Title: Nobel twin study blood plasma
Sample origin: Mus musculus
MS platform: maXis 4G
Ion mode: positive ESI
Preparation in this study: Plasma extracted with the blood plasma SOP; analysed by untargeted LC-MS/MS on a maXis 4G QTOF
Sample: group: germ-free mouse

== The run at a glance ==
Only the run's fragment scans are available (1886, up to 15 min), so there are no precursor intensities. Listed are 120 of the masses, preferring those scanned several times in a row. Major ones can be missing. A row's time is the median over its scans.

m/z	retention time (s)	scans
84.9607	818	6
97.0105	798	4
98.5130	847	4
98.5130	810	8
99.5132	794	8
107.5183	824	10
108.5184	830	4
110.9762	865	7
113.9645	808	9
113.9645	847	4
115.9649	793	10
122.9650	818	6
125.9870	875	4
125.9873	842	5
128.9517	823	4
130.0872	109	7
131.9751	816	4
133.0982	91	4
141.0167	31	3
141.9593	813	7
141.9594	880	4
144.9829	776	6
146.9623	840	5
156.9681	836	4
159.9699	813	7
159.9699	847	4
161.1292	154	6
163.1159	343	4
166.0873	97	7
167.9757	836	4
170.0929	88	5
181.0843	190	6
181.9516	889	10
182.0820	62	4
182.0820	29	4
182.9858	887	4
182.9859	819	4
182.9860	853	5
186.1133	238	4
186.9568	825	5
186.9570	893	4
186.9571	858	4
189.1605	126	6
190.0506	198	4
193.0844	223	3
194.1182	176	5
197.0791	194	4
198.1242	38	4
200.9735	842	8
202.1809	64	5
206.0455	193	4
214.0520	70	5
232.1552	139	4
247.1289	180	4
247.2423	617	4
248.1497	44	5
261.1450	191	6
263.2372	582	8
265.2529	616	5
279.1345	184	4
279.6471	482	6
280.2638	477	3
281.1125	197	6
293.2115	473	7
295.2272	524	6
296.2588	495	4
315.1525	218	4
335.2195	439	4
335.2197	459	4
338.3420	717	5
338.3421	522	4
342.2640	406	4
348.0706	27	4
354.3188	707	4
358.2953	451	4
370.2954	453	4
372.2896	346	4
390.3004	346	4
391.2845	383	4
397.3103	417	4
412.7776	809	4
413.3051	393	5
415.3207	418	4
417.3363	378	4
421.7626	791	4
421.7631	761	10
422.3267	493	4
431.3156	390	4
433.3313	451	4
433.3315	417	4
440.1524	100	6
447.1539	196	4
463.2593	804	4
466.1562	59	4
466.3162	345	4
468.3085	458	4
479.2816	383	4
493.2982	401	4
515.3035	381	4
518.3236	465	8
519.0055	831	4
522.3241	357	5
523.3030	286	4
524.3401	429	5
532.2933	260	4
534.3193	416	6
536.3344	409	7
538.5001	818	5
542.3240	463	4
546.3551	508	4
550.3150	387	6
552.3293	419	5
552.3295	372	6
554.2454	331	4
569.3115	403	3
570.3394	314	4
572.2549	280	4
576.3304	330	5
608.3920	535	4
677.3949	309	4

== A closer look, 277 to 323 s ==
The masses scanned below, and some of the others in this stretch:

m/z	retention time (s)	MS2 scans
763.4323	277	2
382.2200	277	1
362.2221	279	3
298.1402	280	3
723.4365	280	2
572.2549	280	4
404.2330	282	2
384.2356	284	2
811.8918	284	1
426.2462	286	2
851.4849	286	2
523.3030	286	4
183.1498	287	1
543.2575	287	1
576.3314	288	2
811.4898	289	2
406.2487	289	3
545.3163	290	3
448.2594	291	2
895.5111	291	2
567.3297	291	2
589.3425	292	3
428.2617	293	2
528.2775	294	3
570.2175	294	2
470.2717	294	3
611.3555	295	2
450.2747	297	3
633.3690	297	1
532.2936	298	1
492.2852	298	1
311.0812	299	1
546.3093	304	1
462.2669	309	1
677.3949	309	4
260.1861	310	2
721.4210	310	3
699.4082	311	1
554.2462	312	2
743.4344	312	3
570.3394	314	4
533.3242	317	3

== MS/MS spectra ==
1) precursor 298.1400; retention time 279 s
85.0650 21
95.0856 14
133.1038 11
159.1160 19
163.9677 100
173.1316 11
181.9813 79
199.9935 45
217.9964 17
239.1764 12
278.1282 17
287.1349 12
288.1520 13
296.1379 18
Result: Low-mass fragments fit 95.0856 C7H11+. Formula: undetermined. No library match.

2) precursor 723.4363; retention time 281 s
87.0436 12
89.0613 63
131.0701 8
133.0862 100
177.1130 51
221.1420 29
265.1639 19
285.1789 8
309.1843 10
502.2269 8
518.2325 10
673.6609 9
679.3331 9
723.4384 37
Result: [M+H]+ of C32H66O17; best candidate, uncertain: HO-PEG16-OH, OCCOCCOCCOCCOCCOCCOCCOCCOCCOCCOCCOCCOCCOCCOCCOCCO. A better scan would help confirm this. Confidence 0.65.
Candidates for C32H66O17 [M+H]+, with the chance of each: HO-PEG16-OH, OCCOCCOCCOCCOCCOCCOCCOCCOCCOCCOCCOCCOCCOCCOCCOCCO: 0.65; not listed: 0.35

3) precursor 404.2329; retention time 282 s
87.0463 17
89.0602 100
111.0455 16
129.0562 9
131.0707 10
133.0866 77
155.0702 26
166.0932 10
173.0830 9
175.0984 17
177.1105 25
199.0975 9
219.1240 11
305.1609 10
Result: Low-mass fragments fit 129.0562 C6H9O3+, 111.0455 C6H7O2+, 89.0602 C4H9O2+. Formula: undetermined. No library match.

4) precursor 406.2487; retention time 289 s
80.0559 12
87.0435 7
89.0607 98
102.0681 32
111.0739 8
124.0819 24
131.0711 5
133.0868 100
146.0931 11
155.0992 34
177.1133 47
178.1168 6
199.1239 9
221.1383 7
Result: Low-mass fragments fit 146.0931 C5H12N3O2+, 133.0868 C6H13O3+, 89.0607 C4H9O2+. Formula: undetermined. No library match.

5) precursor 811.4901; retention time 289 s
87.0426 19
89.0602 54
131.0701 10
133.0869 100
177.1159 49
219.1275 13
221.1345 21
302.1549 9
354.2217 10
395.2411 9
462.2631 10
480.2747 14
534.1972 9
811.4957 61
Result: Tentative composition C36H75O19+. A better scan would help confirm this. Confidence 0.72.
Candidates for C36H74O19 [M+H]+, with the chance of each: OCCOCCOCCOCCOCCOCCOCCOCCOCCOCCOCCOCCOCCOCCOCCOCCOCCOCCO: 0.28; not listed: 0.72

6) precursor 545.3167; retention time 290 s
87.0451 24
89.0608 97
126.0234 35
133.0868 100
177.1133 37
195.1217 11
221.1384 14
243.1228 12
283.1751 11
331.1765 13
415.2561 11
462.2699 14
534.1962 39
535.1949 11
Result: Tentative composition C24H49O13+. Confidence 0.53.

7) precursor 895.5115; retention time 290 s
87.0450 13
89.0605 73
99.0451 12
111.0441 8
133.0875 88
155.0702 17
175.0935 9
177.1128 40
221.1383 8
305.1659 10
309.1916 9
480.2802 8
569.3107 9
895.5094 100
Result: Low-mass fragments fit 133.0875 C6H13O3+, 99.0451 C5H7O2+, 89.0605 C4H9O2+, 87.0450 C4H7O2+. Formula: undetermined. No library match.

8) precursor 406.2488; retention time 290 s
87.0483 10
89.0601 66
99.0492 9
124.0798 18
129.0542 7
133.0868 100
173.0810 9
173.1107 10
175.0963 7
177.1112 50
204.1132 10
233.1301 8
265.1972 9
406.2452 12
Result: Low-mass fragments fit 133.0868 C6H13O3+, 89.0601 C4H9O2+. Formula: undetermined. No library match.

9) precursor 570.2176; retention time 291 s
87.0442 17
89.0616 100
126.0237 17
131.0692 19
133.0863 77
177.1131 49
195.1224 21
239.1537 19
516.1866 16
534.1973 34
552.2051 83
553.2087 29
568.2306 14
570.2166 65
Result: Mass differences fit 2 H2O to 534.1973, 3 H2O to 516.1866. Low-mass fragments fit 87.0442 C4H7O2+. Formula: undetermined. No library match.

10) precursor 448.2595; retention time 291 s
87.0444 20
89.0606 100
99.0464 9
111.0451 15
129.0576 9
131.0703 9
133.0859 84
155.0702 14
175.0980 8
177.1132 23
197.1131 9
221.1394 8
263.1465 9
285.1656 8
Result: Low-mass fragments fit 111.0451 C6H7O2+, 89.0606 C4H9O2+, 87.0444 C4H7O2+. Formula: undetermined. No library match.

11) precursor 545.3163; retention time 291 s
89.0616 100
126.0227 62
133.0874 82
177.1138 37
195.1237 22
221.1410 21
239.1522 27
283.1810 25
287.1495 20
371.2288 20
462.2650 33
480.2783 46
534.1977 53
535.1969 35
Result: Low-mass fragments fit 133.0874 C6H13O3+. Formula: undetermined. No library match.

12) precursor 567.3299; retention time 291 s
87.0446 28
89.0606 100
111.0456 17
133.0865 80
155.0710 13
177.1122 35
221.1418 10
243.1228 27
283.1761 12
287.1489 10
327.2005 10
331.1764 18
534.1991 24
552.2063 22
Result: Low-mass fragments fit 111.0456 C6H7O2+, 89.0606 C4H9O2+, 87.0446 C4H7O2+. Formula: undetermined. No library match.

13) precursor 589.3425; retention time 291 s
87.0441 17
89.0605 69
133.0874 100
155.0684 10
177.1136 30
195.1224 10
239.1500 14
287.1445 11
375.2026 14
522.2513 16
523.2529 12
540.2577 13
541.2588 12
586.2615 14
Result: Tentative composition C26H53O14+. A better scan would help confirm this. Confidence 0.64.

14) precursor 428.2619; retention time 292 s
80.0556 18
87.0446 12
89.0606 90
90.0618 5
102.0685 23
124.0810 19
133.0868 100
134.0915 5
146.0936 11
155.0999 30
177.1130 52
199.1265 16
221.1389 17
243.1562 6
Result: Low-mass fragments fit 133.0868 C6H13O3+, 89.0606 C4H9O2+, 87.0446 C4H7O2+. Formula: undetermined. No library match.

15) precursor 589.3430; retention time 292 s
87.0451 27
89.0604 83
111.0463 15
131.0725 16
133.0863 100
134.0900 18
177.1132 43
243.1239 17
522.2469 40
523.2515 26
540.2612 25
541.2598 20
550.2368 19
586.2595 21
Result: Tentative composition C26H53O14+. A better scan would help confirm this.

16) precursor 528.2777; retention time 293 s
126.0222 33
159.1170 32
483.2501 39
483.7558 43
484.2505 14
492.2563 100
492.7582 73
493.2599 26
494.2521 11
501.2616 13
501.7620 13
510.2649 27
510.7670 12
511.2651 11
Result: Tentative composition C25H39N5NaO6+. The call may need more than this one scan.

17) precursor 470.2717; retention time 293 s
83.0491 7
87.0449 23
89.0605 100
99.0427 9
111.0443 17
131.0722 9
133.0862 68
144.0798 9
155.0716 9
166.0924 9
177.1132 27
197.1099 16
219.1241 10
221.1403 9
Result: Low-mass fragments fit 155.0716 C8H11O3+, 89.0605 C4H9O2+, 87.0449 C4H7O2+. Formula: undetermined. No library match.

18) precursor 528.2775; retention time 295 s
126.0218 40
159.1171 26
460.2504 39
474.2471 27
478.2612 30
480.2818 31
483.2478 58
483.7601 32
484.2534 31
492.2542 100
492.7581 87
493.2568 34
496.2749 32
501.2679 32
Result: Mass differences fit HCN to 501.2679, 3 H2O to 474.2471. Low-mass fragments fit 159.1171 C12H15+. Formula: undetermined. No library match.

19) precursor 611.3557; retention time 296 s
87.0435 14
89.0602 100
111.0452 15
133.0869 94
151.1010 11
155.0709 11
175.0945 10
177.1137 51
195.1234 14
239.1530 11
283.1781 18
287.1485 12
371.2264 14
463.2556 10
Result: Tentative composition C34H52NaO8+. A better scan would help confirm this. Confidence 0.77.

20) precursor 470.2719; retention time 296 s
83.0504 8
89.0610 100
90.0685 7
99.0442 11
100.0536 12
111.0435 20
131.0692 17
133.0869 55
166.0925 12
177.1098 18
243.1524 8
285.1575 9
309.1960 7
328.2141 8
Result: Low-mass fragments fit 133.0869 C6H13O3+, 89.0610 C4H9O2+, 83.0504 C5H7O+. Formula: undetermined. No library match.

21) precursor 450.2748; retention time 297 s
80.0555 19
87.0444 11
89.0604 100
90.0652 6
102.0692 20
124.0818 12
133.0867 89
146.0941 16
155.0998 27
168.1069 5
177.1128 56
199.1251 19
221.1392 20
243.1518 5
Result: Low-mass fragments fit 89.0604 C4H9O2+, 87.0444 C4H7O2+. Formula: undetermined. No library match.

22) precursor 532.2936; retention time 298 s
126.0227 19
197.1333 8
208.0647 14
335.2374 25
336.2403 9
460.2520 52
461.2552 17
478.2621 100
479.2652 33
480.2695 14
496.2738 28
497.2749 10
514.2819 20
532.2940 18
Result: Assigned product ions: 496.2738 C26H42NO6S+, 335.2374 C24H31O+. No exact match. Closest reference: 3alpha,6beta,7beta,12alpha-Tetrahydroxy-5beta-cholan-24-oic Acid, CC(CCC(=O)O)C1CCC2C3C(O)C(O)C4CC(O)CCC4(C)C3CC(O)C12C ([M+H]+ 425.2898), shifted by +107.0041 (+C2H5NO2S). Likely C26H45NO8S, observed as [M+H]+. The link is tentative.

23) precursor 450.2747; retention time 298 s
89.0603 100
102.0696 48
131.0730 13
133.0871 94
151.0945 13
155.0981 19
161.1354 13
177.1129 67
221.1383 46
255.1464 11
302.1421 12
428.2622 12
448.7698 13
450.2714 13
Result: Low-mass fragments fit 133.0871 C6H13O3+, 89.0603 C4H9O2+. Formula: undetermined. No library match.

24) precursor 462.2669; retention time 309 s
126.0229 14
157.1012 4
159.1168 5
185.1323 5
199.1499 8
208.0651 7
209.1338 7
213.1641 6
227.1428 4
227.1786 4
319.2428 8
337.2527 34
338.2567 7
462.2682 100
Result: Assigned product ions: 337.2527 C24H33O+, 319.2428 C24H31+, 209.1338 C16H17+, 208.0651 C7H14NO4S+, 199.1499 C15H19+, 126.0229 C2H8NO3S+. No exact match. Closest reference: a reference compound, CC(CCC(=O)NCCS(=O)(=O)O)C1CCC2C3CCC4CCCCC4(C)C3CC(O)C12C ([M+H-H2O]+ 466.2986), shifted by -4.0313 (-H4). Ion formula C26H40NO4S+. The scaffold is a hypothesis.

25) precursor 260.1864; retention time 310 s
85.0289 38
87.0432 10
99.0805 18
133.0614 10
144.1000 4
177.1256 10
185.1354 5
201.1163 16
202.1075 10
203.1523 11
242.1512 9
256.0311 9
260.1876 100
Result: Fragments: 202.1075 C9H16NO4+, 99.0805 C6H11O+, 85.0289 C4H5O2+. Composition C13H26NO4+; not identified further. Confidence 0.98.

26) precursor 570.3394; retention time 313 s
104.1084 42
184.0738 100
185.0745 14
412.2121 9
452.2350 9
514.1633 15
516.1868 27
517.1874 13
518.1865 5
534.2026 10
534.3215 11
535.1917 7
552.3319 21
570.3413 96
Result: Mass differences fit H2O to 552.3319, 2 H2O to 534.3215. Assigned ions: 552.3319 C26H51NO9P+, 534.3215 C26H49NO8P+, 184.0738 C5H15NO4P+, 104.1084 C5H14NO+. A weak lead: LPC 18:1;O3, C26H52NO10P, [M+H]+. Confidence 0.56.

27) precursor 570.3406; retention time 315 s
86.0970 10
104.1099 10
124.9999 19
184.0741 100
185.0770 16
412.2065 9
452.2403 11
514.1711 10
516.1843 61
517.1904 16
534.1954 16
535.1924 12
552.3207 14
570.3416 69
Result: Tentative composition C26H53NO10P+. This ion alone may not settle the call.

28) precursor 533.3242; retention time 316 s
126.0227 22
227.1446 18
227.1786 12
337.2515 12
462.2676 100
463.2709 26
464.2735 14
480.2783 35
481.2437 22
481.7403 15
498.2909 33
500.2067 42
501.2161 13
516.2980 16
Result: Mass differences fit H2O + NH3 to 498.2909. Assigned product ions: 498.2909 C26H44NO6S+, 480.2783 C26H42NO5S+. Likely Taurocholic acid, CC(CCC(=O)NCCS(=O)(=O)O)C1CCC2C3C(O)CC4CC(O)CCC4(C)C3CC(O)C12C or a close isomer (C26H45NO7S, [M+NH4]+). Confidence 0.79. Class: Steroids and steroid derivatives.
Candidates for C26H45NO7S [M+NH4]+, with the chance of each: Taurocholic acid, CC(CCC(=O)NCCS(=O)(=O)O)C1CCC2C3C(O)CC4CC(O)CCC4(C)C3CC(O)C12C: 0.41; CC(CCC(=O)NCCS(=O)(=O)O)C1CCC2C3(O)CCC4CC(O)CCC4(C)C3CC(O)C12C: 0.09; CC(CCC(=O)NCCS(=O)(=O)O)C1CCC2C3C(O)CC4CC(O)CCC4(C)C3(O)CCC12C: 0.05; CC1CC(O)CC2CC(O)C3C(CC(O)C4(C)C(C(C)CCC(=O)NCCS(=O)(=O)O)CCC34)C12: 0.05; CC(CCC(=O)NCCS(=O)(=O)O)C1C(O)CC2C3C(O)CC4CC(O)CCC4(C)C3CCC21C: 0.04; not listed: 0.36

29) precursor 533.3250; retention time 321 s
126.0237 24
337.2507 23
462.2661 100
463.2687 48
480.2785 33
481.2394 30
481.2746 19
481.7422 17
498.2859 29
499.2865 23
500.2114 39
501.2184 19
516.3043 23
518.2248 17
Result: Fragments: 516.3043 C26H46NO7S+, 499.2865 C25H43N2O6S+, 480.2785 C26H42NO5S+, 126.0237 C2H8NO3S+. Likely Taurocholic acid, CC(CCC(=O)NCCS(=O)(=O)O)C1CCC2C3C(O)CC4CC(O)CCC4(C)C3CC(O)C12C or a close isomer (C26H45NO7S, [M+NH4]+). Confidence 0.81.
Candidates for C26H45NO7S [M+NH4]+, with the chance of each: Taurocholic acid, CC(CCC(=O)NCCS(=O)(=O)O)C1CCC2C3C(O)CC4CC(O)CCC4(C)C3CC(O)C12C: 0.42; CC(CCC(=O)NCCS(=O)(=O)O)C1CCC2C3(O)CCC4CC(O)CCC4(C)C3CC(O)C12C: 0.09; CC(CCC(=O)NCCS(=O)(=O)O)C1CCC2C3C(O)CC4CC(O)CCC4(C)C3(O)CCC12C: 0.05; CC1CC(O)CC2CC(O)C3C(CC(O)C4(C)C(C(C)CCC(=O)NCCS(=O)(=O)O)CCC34)C12: 0.05; CC(CCC(=O)NCCS(=O)(=O)O)C1C(O)CC2C3C(O)CC4CC(O)CCC4(C)C3CCC21C: 0.04; not listed: 0.35

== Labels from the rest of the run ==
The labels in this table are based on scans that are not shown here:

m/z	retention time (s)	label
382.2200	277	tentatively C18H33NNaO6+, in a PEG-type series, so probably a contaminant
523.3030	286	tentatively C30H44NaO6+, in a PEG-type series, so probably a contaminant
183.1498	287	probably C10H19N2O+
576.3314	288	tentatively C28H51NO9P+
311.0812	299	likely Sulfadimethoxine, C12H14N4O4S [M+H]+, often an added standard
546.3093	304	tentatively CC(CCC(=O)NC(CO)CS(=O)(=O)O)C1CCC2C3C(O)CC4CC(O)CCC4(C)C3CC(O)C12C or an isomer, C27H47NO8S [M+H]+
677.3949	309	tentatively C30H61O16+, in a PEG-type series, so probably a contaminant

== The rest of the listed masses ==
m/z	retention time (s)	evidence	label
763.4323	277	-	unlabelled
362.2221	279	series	probably an ethoxylated polymer, one of a series 44.026 Da apart in neutral mass
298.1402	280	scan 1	unlabelled
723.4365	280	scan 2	tentatively HO-PEG16-OH, C32H66O17 [M+H]+, usually a lab contaminant
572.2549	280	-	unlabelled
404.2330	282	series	probably an ethoxylated polymer, one of a series 44.026 Da apart in neutral mass
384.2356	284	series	probably an ethoxylated polymer, one of a series 44.026 Da apart in neutral mass
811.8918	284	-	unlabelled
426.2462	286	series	probably an ethoxylated polymer, one of a series 44.026 Da apart in neutral mass
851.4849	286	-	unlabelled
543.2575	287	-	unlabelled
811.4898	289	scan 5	tentatively C36H75O19+
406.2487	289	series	probably an ethoxylated polymer, one of a series 44.026 Da apart in neutral mass
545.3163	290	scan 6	tentatively C24H49O13+, in a PEG-type series, so probably a contaminant
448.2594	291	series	probably an ethoxylated polymer, one of a series 44.026 Da apart in neutral mass
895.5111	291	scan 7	unlabelled
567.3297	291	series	probably an ethoxylated polymer, one of a series 44.026 Da apart in neutral mass
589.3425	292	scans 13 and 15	tentatively C26H53O14+, in a PEG-type series, so probably a contaminant
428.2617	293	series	probably an ethoxylated polymer, one of a series 44.026 Da apart in neutral mass
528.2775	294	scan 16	tentatively C25H39N5NaO6+
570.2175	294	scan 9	unlabelled
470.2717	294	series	probably an ethoxylated polymer, one of a series 44.026 Da apart in neutral mass
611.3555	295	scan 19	tentatively C34H52NaO8+, in a PEG-type series, so probably a contaminant
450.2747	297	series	probably an ethoxylated polymer, one of a series 44.026 Da apart in neutral mass
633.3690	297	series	probably an ethoxylated polymer, one of a series 44.026 Da apart in neutral mass
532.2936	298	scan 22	probably C26H45NO8S [M+H]+
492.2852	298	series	probably an ethoxylated polymer, one of a series 44.026 Da apart in neutral mass
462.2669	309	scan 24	C26H40NO4S+
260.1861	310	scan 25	C13H26NO4+
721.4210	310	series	probably an ethoxylated polymer, one of a series 44.026 Da apart in neutral mass
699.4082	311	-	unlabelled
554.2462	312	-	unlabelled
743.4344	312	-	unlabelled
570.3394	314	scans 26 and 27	tentatively LPC 18:1;O3, C26H52NO10P [M+H]+
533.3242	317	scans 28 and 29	likely Taurocholic acid or an isomer, C26H45NO7S [M+NH4]+